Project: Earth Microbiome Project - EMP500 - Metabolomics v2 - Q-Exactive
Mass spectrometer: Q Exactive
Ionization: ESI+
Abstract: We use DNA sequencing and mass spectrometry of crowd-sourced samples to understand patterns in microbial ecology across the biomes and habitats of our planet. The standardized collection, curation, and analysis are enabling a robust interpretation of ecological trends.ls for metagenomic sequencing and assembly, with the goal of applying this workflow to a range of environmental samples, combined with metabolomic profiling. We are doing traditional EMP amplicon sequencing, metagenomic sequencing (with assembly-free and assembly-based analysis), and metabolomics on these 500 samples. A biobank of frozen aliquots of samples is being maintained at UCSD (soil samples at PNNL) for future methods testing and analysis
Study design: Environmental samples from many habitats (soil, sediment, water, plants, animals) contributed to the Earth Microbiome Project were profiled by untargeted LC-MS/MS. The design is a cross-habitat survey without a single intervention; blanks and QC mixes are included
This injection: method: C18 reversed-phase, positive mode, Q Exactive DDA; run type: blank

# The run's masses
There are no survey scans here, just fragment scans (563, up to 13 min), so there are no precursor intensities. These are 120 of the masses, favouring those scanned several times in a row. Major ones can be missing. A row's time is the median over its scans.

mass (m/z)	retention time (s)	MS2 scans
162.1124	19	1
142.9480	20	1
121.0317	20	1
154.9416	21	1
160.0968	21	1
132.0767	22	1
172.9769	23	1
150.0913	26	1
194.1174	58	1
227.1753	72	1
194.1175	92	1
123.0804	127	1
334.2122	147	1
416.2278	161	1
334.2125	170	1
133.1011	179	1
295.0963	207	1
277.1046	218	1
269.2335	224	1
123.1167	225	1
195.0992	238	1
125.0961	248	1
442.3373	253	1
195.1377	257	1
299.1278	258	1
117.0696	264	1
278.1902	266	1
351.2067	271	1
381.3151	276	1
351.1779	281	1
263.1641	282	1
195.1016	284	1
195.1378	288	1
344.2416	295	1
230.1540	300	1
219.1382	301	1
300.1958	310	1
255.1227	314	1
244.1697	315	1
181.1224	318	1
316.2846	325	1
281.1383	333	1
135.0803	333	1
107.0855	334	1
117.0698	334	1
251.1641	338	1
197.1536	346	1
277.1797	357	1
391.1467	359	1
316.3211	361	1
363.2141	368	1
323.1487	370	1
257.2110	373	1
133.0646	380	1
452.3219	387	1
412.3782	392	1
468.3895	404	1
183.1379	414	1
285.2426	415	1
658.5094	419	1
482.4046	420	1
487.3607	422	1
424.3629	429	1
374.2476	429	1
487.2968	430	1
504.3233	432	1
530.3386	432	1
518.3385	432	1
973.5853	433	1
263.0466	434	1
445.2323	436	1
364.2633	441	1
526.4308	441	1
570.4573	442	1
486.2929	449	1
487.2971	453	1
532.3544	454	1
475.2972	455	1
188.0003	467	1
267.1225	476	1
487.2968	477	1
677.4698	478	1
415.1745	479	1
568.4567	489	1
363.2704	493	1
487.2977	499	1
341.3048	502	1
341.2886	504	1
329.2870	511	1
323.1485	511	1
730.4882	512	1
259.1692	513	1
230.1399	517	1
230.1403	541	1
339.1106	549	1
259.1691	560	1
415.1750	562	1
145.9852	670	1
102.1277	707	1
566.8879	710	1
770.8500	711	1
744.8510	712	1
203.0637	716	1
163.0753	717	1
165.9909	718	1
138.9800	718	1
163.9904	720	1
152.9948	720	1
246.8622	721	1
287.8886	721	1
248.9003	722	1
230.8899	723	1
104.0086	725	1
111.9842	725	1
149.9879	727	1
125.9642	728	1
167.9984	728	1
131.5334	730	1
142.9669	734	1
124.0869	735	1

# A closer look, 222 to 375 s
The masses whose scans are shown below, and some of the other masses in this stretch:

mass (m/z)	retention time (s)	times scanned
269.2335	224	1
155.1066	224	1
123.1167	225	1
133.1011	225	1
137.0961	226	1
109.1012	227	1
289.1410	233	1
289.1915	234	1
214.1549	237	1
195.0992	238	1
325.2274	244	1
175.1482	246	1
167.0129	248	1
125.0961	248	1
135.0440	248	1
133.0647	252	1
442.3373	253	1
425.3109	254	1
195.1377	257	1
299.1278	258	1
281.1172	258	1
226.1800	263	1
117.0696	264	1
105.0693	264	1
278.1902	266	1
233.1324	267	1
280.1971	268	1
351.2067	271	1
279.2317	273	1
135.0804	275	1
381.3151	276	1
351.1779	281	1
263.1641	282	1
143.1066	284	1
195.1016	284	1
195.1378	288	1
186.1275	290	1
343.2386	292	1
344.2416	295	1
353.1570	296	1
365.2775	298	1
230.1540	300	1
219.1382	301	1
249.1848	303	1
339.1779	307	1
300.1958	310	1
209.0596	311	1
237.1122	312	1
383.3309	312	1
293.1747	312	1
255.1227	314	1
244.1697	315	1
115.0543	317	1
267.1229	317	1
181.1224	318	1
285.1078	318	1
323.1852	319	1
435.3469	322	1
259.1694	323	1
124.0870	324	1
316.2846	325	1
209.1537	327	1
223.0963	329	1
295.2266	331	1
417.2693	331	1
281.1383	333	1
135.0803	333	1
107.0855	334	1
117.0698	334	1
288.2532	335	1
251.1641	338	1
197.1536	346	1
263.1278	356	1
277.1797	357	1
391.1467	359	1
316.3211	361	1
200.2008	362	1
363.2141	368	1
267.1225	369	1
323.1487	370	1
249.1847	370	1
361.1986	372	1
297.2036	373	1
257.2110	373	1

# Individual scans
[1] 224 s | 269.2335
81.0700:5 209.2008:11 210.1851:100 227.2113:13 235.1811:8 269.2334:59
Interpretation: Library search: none. Tentative formulas, best first: C14H29N4O+, score 0.79. Top candidate: [M+H]+ of C14H28N4O. Assuming C14H29N4O+: peaks explained: 227.2113 C13H27N2O+, 210.1851 C13H24NO+, 209.2008 C13H25N2+, 81.0700 C6H9+.

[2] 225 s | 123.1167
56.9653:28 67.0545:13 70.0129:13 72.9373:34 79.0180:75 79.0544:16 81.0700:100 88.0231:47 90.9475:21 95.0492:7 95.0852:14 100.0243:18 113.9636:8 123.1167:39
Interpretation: Composition C9H15+; not identified further.

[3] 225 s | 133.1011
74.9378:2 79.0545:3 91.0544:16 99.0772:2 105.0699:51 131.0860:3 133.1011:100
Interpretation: Composition C10H13+; not identified further.
Annotated peaks: m/z 79.0545 C6H7+ (loss of C4H6); m/z 91.0544 C7H7+ (loss of C3H6); m/z 105.0699 C8H9+ (loss of C2H4); m/z 133.1011 C10H13+ (precursor)

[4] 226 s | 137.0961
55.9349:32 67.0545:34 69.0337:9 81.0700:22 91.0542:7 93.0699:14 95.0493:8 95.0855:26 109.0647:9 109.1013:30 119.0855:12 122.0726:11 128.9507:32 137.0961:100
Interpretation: Composition C9H13O+; not identified further.
Annotated peaks: m/z 67.0545 C5H7+ (loss of C4H6O); m/z 69.0337 C4H5O+ (loss of C5H8); m/z 81.0700 C6H9+ (loss of C3H4O); m/z 91.0542 C7H7+ (loss of C2H6O); m/z 93.0699 C7H9+ (loss of C2H4O); m/z 95.0493 C6H7O+ (loss of C3H6); m/z 95.0855 C7H11+ (loss of C2H2O); m/z 109.0647 C7H9O+ (loss of C2H4); m/z 109.1013 C8H13+ (loss of CO); m/z 119.0855 C9H11+ (loss of H2O); m/z 122.0726 C8H10O+•; m/z 137.0961 C9H13O+ (precursor)

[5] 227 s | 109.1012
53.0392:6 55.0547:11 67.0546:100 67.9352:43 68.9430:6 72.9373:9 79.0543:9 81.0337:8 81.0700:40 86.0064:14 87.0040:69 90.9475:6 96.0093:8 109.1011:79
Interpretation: Composition C8H13+; not identified further.
Annotated peaks: m/z 53.0392 C4H5+ (loss of C4H8); m/z 55.0547 C4H7+ (loss of C4H6); m/z 67.0546 C5H7+ (loss of C3H6); m/z 79.0543 C6H7+ (loss of C2H6); m/z 81.0700 C6H9+ (loss of C2H4); m/z 109.1011 C8H13+ (precursor)

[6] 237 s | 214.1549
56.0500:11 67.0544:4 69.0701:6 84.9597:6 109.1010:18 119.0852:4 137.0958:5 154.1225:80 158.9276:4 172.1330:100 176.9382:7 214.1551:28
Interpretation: Composition C10H20N3O2+; not identified further.
Annotated peaks: m/z 56.0500 C3H6N+; m/z 67.0544 C5H7+; m/z 69.0701 C5H9+; m/z 109.1010 C8H13+; m/z 119.0852 C9H11+; m/z 137.0958 C9H13O+ (loss of CH7N3O); m/z 154.1225 C9H16NO+ (loss of CH4N2O); m/z 172.1330 C9H18NO2+ (loss of CH2N2); m/z 214.1551 C10H20N3O2+ (precursor)

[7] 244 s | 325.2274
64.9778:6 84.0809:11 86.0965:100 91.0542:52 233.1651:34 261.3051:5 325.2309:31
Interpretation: Composition C21H29N2O+; not identified further. Class: Carboxylic acids and derivatives.
Annotated peaks: m/z 84.0809 C5H10N+; m/z 86.0965 C5H12N+; m/z 91.0542 C7H7+; m/z 233.1651 C14H21N2O+ (loss of C7H8); m/z 325.2309 C21H29N2O+ (precursor)

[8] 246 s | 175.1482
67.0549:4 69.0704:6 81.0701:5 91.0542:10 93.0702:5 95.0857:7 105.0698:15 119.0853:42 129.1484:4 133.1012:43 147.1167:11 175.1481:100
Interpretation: Composition C13H19+; not identified further.
Chance of each structure for C13H20O [M+H-H2O]+: 2,5,5-trimethyl-1,3,6,7-tetrahydronaphthalen-2-ol, CC1(O)CC=C2C(=CCCC2(C)C)C1: 0.12; CC1=CC2=CC(O)CC(C)(C)C2CC1 (in silico): 0.03; other: 0.85
Annotated peaks: m/z 67.0549 C5H7+; m/z 69.0704 C5H9+; m/z 81.0701 C6H9+ (loss of C7H10); m/z 91.0542 C7H7+ (loss of C6H12); m/z 93.0702 C7H9+ (loss of C6H10); m/z 95.0857 C7H11+ (loss of C6H8); m/z 105.0698 C8H9+ (loss of C5H10); m/z 119.0853 C9H11+ (loss of C4H8); m/z 133.1012 C10H13+ (loss of C3H6); m/z 147.1167 C11H15+ (loss of C2H4); m/z 175.1481 C13H19+ (precursor)

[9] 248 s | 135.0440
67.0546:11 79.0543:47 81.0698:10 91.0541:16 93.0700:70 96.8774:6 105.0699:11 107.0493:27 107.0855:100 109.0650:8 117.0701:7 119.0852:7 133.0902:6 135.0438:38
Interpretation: Composition C8H7O2+; not identified further.

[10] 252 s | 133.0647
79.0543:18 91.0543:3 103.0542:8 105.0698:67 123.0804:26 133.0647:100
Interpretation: Composition C9H9O+; not identified further. Class: Benzene and substituted derivatives.
Annotated peaks: m/z 79.0543 C6H7+ (loss of C3H2O); m/z 91.0543 C7H7+ (loss of C2H2O); m/z 103.0542 C8H7+ (loss of CH2O); m/z 105.0698 C8H9+ (loss of CO); m/z 133.0647 C9H9O+ (precursor)

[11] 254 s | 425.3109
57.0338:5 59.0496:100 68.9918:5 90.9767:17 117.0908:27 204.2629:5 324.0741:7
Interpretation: PPG (7), CC(O)COC(C)COC(C)COC(C)COC(C)COC(C)COC(C)CO; C21H44O8, [M+H]+. No standard was run. Class: Organooxygen compounds.
Chance of each structure for C21H44O8 [M+H]+: PPG (7), CC(O)COC(C)COC(C)COC(C)COC(C)COC(C)COC(C)CO: 0.95; other: 0.05
Annotated peaks: m/z 57.0338 C3H5O+; m/z 59.0496 C3H7O+; m/z 117.0908 C6H13O2+

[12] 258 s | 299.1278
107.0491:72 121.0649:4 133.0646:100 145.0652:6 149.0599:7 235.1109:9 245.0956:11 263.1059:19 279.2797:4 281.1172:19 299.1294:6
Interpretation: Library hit: Enterolactone; C18H18O4; [M+H]+; O=C1OCC(Cc2cccc(O)c2)C1Cc1cccc(O)c1. Belongs to Lignans, neolignans and related compounds / Furanoid lignans.
Annotated peaks: m/z 107.0491 C7H7O+; m/z 121.0649 C8H9O+; m/z 133.0646 C9H9O+; m/z 145.0652 C10H9O+; m/z 149.0599 C9H9O2+; m/z 235.1109 C17H15O+ (loss of CH2O2 + H2O); m/z 245.0956 C18H13O+ (loss of 3 H2O); m/z 263.1059 C18H15O2+ (loss of 2 H2O); m/z 281.1172 C18H17O3+ (loss of H2O); m/z 299.1294 C18H19O4+ (precursor)

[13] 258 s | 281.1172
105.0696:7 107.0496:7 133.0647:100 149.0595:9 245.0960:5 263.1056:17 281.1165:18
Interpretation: Appears at about the same time as scan 12, and the two masses fit one molecule, C18H18O4, as [M+H]+ there and [M+H-H2O]+ here. The ion is then C18H17O3+.
Annotated peaks: m/z 105.0696 C8H9+; m/z 107.0496 C7H7O+; m/z 133.0647 C9H9O+; m/z 149.0595 C9H9O2+; m/z 245.0960 C18H13O+ (loss of 2 H2O); m/z 263.1056 C18H15O2+ (loss of H2O); m/z 281.1165 C18H17O3+ (precursor)

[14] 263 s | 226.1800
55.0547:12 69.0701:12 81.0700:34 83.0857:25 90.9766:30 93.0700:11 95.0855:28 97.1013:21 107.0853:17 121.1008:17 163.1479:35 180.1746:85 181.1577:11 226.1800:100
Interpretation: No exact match. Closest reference: FA 13:1;O2 ([M+H-H2O]+ 227.1642), shifted by -0.9840 (+HN -O). Ion formula C13H24NO2+. Reads as O replaced by NH (such as acid to amide). The scaffold is a hypothesis.
Annotated peaks: m/z 55.0547 C4H7+; m/z 69.0701 C5H9+; m/z 81.0700 C6H9+; m/z 83.0857 C6H11+; m/z 93.0700 C7H9+; m/z 95.0855 C7H11+; m/z 97.1013 C7H13+; m/z 107.0853 C8H11+; m/z 121.1008 C9H13+; m/z 163.1479 C12H19+ (loss of CH5NO2); m/z 180.1746 C12H22N+ (loss of CH2O2); m/z 181.1577 C12H21O+ (loss of CH3NO); m/z 226.1800 C13H24NO2+ (precursor)

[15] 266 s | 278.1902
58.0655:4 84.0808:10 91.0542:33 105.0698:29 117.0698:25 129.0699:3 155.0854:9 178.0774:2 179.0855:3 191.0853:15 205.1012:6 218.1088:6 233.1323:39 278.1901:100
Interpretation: Putatively Amitriptyline (C20H23N, [M+H]+): CN(C)CCC=C1c2ccccc2CCc2ccccc21. Compound class: Benzenoids / Dibenzocycloheptenes.
Annotated peaks: m/z 58.0655 C3H8N+ dimethyliminium; m/z 84.0808 C5H10N+; m/z 91.0542 C7H7+ benzyl/tropylium; m/z 105.0698 C8H9+; m/z 117.0698 C9H9+; m/z 129.0699 C10H9+; m/z 155.0854 C12H11+; m/z 179.0855 C14H11+ (loss of C6H13N); m/z 191.0853 C15H11+ (loss of C5H13N); m/z 205.1012 C16H13+ (loss of C4H11N); m/z 218.1088 C17H14+•; m/z 233.1323 C18H17+ (loss of C2H7N); m/z 278.1901 C20H24N+ (precursor)

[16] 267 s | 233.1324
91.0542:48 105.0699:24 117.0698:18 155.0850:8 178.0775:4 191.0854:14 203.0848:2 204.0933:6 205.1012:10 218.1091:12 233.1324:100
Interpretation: Composition C18H17+; not identified further.
Annotated peaks: m/z 91.0542 C7H7+; m/z 105.0699 C8H9+; m/z 117.0698 C9H9+; m/z 155.0850 C12H11+ (loss of C6H6); m/z 191.0854 C15H11+ (loss of C3H6); m/z 203.0848 C16H11+ (loss of C2H6); m/z 204.0933 C16H12+•; m/z 205.1012 C16H13+ (loss of C2H4); m/z 218.1091 C17H14+•; m/z 233.1324 C18H17+ (precursor)

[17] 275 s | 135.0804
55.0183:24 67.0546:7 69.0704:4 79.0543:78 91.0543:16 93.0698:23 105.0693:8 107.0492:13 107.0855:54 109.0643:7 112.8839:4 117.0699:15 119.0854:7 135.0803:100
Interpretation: Composition C9H11O+; not identified further.
Annotated peaks: m/z 55.0183 C3H3O+ (loss of C6H8); m/z 67.0546 C5H7+ (loss of C4H4O); m/z 69.0704 C5H9+ (loss of C4H2O); m/z 79.0543 C6H7+ (loss of C3H4O); m/z 91.0543 C7H7+ (loss of C2H4O); m/z 93.0698 C7H9+ (loss of C2H2O); m/z 105.0693 C8H9+ (loss of CH2O); m/z 107.0492 C7H7O+ (loss of C2H4); m/z 107.0855 C8H11+ (loss of CO); m/z 109.0643 C7H9O+ (loss of C2H2); m/z 117.0699 C9H9+ (loss of H2O); m/z 135.0803 C9H11O+ (precursor)

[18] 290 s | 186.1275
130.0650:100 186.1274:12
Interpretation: Likely formula C13H15N ([M+H]+, ion C13H16N+).
Annotated peaks: m/z 130.0650 C9H8N+ (loss of C4H8); m/z 186.1274 C13H16N+ (precursor)

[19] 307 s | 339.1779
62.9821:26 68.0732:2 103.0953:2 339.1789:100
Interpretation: Ion formula probably C16H28NaO6+. This ion alone may not settle the call.

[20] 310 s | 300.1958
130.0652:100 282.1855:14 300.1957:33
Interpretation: Composition C19H26NO2+; not identified further.
Annotated peaks: m/z 130.0652 C9H8N+; m/z 282.1855 C19H24NO+ (loss of H2O); m/z 300.1957 C19H26NO2+ (precursor)

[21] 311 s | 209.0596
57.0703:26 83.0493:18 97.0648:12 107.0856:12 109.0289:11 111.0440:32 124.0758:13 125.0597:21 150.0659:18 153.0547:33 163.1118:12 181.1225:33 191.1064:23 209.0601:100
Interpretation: Ion formula probably C14H9O2+.

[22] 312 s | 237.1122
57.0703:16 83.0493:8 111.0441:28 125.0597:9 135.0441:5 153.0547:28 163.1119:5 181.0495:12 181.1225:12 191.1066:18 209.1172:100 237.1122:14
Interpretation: Composition C13H17O4+; not identified further.
Annotated peaks: m/z 57.0703 C4H9+; m/z 83.0493 C5H7O+; m/z 111.0441 C6H7O2+; m/z 125.0597 C7H9O2+; m/z 135.0441 C8H7O2+; m/z 153.0547 C8H9O3+ (loss of C5H8O); m/z 163.1119 C11H15O+ (loss of C2H2O3); m/z 181.0495 C9H9O4+ (loss of C4H8); m/z 181.1225 C11H17O2+ (loss of C2O2); m/z 191.1066 C12H15O2+ (loss of CH2O2); m/z 209.1172 C12H17O3+ (loss of CO); m/z 237.1122 C13H17O4+ (precursor)

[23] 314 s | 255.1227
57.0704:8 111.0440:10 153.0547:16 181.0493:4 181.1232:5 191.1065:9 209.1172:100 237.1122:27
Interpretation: Likely formula C13H18O5 ([M+H]+, ion C13H19O5+).
Chance of each structure for C13H18O5 [M+H]+: CC(=O)C(CC(=O)O)C1=C(O)CC(C)(C)CC1=O: 0.26; CC1(C)CC(=O)C(=C(O)CCCC(=O)O)C(=O)C1: 0.22; CC1(C)CC2(C)CC(=O)C1C(C(=O)O)C2C(=O)O: 0.09; other: 0.43
Annotated peaks: m/z 57.0704 C4H9+; m/z 111.0440 C6H7O2+; m/z 153.0547 C8H9O3+; m/z 181.0493 C9H9O4+ (loss of C4H10O); m/z 181.1232 C11H17O2+ (loss of C2H2O3); m/z 191.1065 C12H15O2+ (loss of CH2O2 + H2O); m/z 209.1172 C12H17O3+ (loss of CH2O2); m/z 237.1122 C13H17O4+ (loss of H2O)

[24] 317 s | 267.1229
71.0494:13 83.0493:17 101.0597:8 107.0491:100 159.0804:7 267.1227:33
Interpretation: Level 3: related to the [M+H-H2O]+ ion of Phomopsolid B, CC=C(C)C(=O)OC1C=CC(=O)OC1C=CC(O)C(C)O, with -C (-12.0000 Da). That gives C14H19O5+. Treat the relationship as a lead only.
Annotated peaks: m/z 71.0494 C4H7O+; m/z 83.0493 C5H7O+; m/z 101.0597 C5H9O2+; m/z 107.0491 C7H7O+; m/z 267.1227 C14H19O5+ (precursor)

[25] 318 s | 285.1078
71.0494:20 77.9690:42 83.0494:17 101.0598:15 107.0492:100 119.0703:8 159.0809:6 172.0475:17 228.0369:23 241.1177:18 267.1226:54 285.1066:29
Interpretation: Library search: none. No formula scored well. Mass differences fit CO2 to 241.1177. Low-mass fragments fit 119.0703 C5H11O3+, 107.0492 C7H7O+, 101.0598 C5H9O2+, 83.0494 C5H7O+, 71.0494 C4H7O+.

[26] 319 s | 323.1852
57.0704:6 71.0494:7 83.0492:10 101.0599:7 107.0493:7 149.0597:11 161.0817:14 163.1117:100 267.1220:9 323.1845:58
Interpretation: Ion formula probably C18H27O5+.
Chance of each structure for C18H26O5 [M+H]+: CC(C)(C)c1cc(CCC(=O)OCC2(CO)COC2)ccc1O (in silico): 0.14; other: 0.86
Annotated peaks: m/z 57.0704 C4H9+; m/z 71.0494 C4H7O+; m/z 83.0492 C5H7O+; m/z 101.0599 C5H9O2+; m/z 107.0493 C7H7O+; m/z 149.0597 C9H9O2+; m/z 161.0817 C7H13O4+; m/z 163.1117 C11H15O+; m/z 267.1220 C14H19O5+ (loss of C4H8); m/z 323.1845 C18H27O5+ (precursor)

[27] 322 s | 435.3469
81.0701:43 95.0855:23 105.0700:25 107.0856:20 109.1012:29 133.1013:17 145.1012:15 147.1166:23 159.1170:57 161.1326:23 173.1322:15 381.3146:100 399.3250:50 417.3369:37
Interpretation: Composition C27H47O4+; not identified further. Class: Steroids and steroid derivatives.
Annotated peaks: m/z 81.0701 C6H9+; m/z 95.0855 C7H11+; m/z 105.0700 C8H9+; m/z 107.0856 C8H11+; m/z 109.1012 C8H13+; m/z 133.1013 C10H13+; m/z 145.1012 C11H13+; m/z 147.1166 C11H15+; m/z 159.1170 C12H15+; m/z 161.1326 C12H17+; m/z 173.1322 C13H17+; m/z 381.3146 C27H41O+ (loss of 3 H2O); m/z 399.3250 C27H43O2+ (loss of 2 H2O); m/z 417.3369 C27H45O3+ (loss of H2O)

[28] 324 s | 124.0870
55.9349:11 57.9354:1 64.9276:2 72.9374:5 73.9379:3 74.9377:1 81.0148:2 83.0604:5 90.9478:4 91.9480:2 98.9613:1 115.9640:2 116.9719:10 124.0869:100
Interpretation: Reads as inorganic or metal-containing ion.

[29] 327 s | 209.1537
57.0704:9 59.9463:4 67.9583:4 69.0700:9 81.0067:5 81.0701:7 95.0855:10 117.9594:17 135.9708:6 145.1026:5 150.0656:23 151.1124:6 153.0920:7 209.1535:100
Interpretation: Composition C13H21O2+; not identified further. A better scan would help confirm this.

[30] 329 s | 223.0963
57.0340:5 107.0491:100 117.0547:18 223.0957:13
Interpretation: Likely formula C12H14O4 ([M+H]+, ion C12H15O4+).
Annotated peaks: m/z 57.0340 C3H5O+; m/z 107.0491 C7H7O+; m/z 117.0547 C5H9O3+; m/z 223.0957 C12H15O4+ (precursor)

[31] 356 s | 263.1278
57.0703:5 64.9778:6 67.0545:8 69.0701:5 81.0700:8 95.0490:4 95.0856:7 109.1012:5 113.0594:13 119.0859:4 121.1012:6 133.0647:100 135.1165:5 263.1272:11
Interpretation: Composition C15H19O4+; not identified further. Class: Benzene and substituted derivatives.
Annotated peaks: m/z 57.0703 C4H9+; m/z 67.0545 C5H7+; m/z 69.0701 C5H9+; m/z 81.0700 C6H9+; m/z 95.0490 C6H7O+; m/z 95.0856 C7H11+; m/z 109.1012 C8H13+; m/z 113.0594 C6H9O2+; m/z 119.0859 C9H11+; m/z 121.1012 C9H13+; m/z 133.0647 C9H9O+; m/z 135.1165 C10H15+; m/z 263.1272 C15H19O4+ (precursor)

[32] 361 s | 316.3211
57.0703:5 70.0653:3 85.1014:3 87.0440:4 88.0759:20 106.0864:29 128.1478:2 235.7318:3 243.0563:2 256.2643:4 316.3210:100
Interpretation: Composition C19H42NO2+; not identified further.
Annotated peaks: m/z 57.0703 C4H9+; m/z 85.1014 C6H13+; m/z 87.0440 C4H7O2+; m/z 256.2643 C16H34NO+ (loss of C3H8O); m/z 316.3210 C19H42NO2+ (precursor)

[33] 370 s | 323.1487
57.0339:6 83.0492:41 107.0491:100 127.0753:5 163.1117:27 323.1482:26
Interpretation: Formula C17H22O6 ([M+H]+), rings plus double bonds: 7. No structure assigned.
Annotated peaks: m/z 57.0339 C3H5O+; m/z 83.0492 C5H7O+; m/z 107.0491 C7H7O+; m/z 127.0753 C7H11O2+; m/z 163.1117 C11H15O+; m/z 323.1482 C17H23O6+ (precursor)

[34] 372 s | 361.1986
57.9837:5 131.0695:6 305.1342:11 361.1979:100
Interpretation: Composition C19H30NaO5+; not identified further. A better scan would help confirm this.

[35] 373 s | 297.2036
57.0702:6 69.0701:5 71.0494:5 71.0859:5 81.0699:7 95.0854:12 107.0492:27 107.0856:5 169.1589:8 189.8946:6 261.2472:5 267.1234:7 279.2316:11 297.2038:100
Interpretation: Ion formula probably C15H30NaO4+. This ion alone may not settle the call.
Annotated peaks: m/z 57.0702 C4H9+; m/z 69.0701 C5H9+; m/z 71.0494 C4H7O+; m/z 71.0859 C5H11+; m/z 81.0699 C6H9+; m/z 95.0854 C7H11+; m/z 107.0492 C7H7O+; m/z 107.0856 C8H11+; m/z 169.1589 C11H21O+; m/z 297.2038 C15H30NaO4+ (precursor)

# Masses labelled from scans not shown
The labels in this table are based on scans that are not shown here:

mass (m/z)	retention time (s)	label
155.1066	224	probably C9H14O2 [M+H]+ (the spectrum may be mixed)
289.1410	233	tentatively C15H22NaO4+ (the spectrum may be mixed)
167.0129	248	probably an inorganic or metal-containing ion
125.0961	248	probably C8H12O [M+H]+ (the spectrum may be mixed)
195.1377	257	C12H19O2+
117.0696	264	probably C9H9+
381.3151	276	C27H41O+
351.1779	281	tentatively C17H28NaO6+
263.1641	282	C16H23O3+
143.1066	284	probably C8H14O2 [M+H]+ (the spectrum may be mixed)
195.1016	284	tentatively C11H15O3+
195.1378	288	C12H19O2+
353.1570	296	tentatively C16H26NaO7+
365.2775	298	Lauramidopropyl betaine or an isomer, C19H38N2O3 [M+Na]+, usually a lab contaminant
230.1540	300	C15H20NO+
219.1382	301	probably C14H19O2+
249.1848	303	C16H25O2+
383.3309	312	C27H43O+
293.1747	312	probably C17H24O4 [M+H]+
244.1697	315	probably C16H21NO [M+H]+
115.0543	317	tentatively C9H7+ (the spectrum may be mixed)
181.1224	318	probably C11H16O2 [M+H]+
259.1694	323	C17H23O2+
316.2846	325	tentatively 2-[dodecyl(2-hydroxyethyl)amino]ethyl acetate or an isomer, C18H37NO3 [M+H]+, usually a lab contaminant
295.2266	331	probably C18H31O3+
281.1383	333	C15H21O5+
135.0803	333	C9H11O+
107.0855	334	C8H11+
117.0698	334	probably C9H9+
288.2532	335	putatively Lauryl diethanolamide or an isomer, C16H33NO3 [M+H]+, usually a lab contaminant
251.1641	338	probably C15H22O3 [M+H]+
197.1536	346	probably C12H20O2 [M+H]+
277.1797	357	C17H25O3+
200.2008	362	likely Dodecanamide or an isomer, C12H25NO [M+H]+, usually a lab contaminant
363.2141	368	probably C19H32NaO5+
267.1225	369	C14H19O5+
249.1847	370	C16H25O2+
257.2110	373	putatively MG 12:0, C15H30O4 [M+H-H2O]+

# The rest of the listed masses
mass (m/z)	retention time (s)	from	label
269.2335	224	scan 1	unlabelled
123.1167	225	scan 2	probably C9H15+
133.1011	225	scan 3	C10H13+
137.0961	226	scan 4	C9H13O+
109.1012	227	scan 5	C8H13+
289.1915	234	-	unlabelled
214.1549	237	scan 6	C10H20N3O2+
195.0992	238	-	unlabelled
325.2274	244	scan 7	C21H29N2O+
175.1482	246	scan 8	C13H19+
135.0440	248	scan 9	probably C8H7O2+
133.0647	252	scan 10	C9H9O+
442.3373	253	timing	probably [M+NH4]+ of the molecule that gives 425.3109 (PPG (7)), usually a lab contaminant
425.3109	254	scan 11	PPG (7), C21H44O8 [M+H]+, usually a lab contaminant
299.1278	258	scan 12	putatively Enterolactone, C18H18O4 [M+H]+
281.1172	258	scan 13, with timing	probably [M+H-H2O]+ of the molecule that gives 299.1278 (putatively Enterolactone)
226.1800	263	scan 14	C13H24NO2+
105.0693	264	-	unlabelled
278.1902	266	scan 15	putatively Amitriptyline, C20H23N [M+H]+
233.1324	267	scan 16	C18H17+
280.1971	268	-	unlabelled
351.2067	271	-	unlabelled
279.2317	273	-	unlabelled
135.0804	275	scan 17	C9H11O+
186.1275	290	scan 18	probably C13H15N [M+H]+
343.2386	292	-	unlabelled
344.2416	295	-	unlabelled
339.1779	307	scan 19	tentatively C16H28NaO6+
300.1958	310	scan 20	C19H26NO2+
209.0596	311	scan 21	tentatively C14H9O2+
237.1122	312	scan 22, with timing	probably [M+H-H2O]+ of the molecule that gives 255.1227 (C13H18O5)
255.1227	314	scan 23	probably C13H18O5 [M+H]+
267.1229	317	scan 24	C14H19O5+
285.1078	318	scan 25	unlabelled
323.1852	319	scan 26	tentatively C18H27O5+
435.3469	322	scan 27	C27H47O4+
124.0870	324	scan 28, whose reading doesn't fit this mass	unlabelled
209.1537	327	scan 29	probably C13H21O2+
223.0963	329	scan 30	probably C12H14O4 [M+H]+
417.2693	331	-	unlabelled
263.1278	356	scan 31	C15H19O4+
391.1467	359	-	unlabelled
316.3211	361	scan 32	C19H42NO2+
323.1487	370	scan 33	probably C17H22O6 [M+H]+
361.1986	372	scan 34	probably C19H30NaO5+
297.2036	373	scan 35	tentatively C15H30NaO4+

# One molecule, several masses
- At 254 s, 2 masses probably come from one molecule, PPG (7) (C21H44O8), usually a lab contaminant: 425.3109 [M+H]+ and 442.3373 [M+NH4]+.
- At 258 s, 2 masses probably come from one molecule, putatively Enterolactone (C18H18O4): 299.1278 [M+H]+ and 281.1172 [M+H-H2O]+.
- At 314 s, 2 masses probably come from one molecule, C13H18O5: 255.1227 [M+H]+ and 237.1122 [M+H-H2O]+.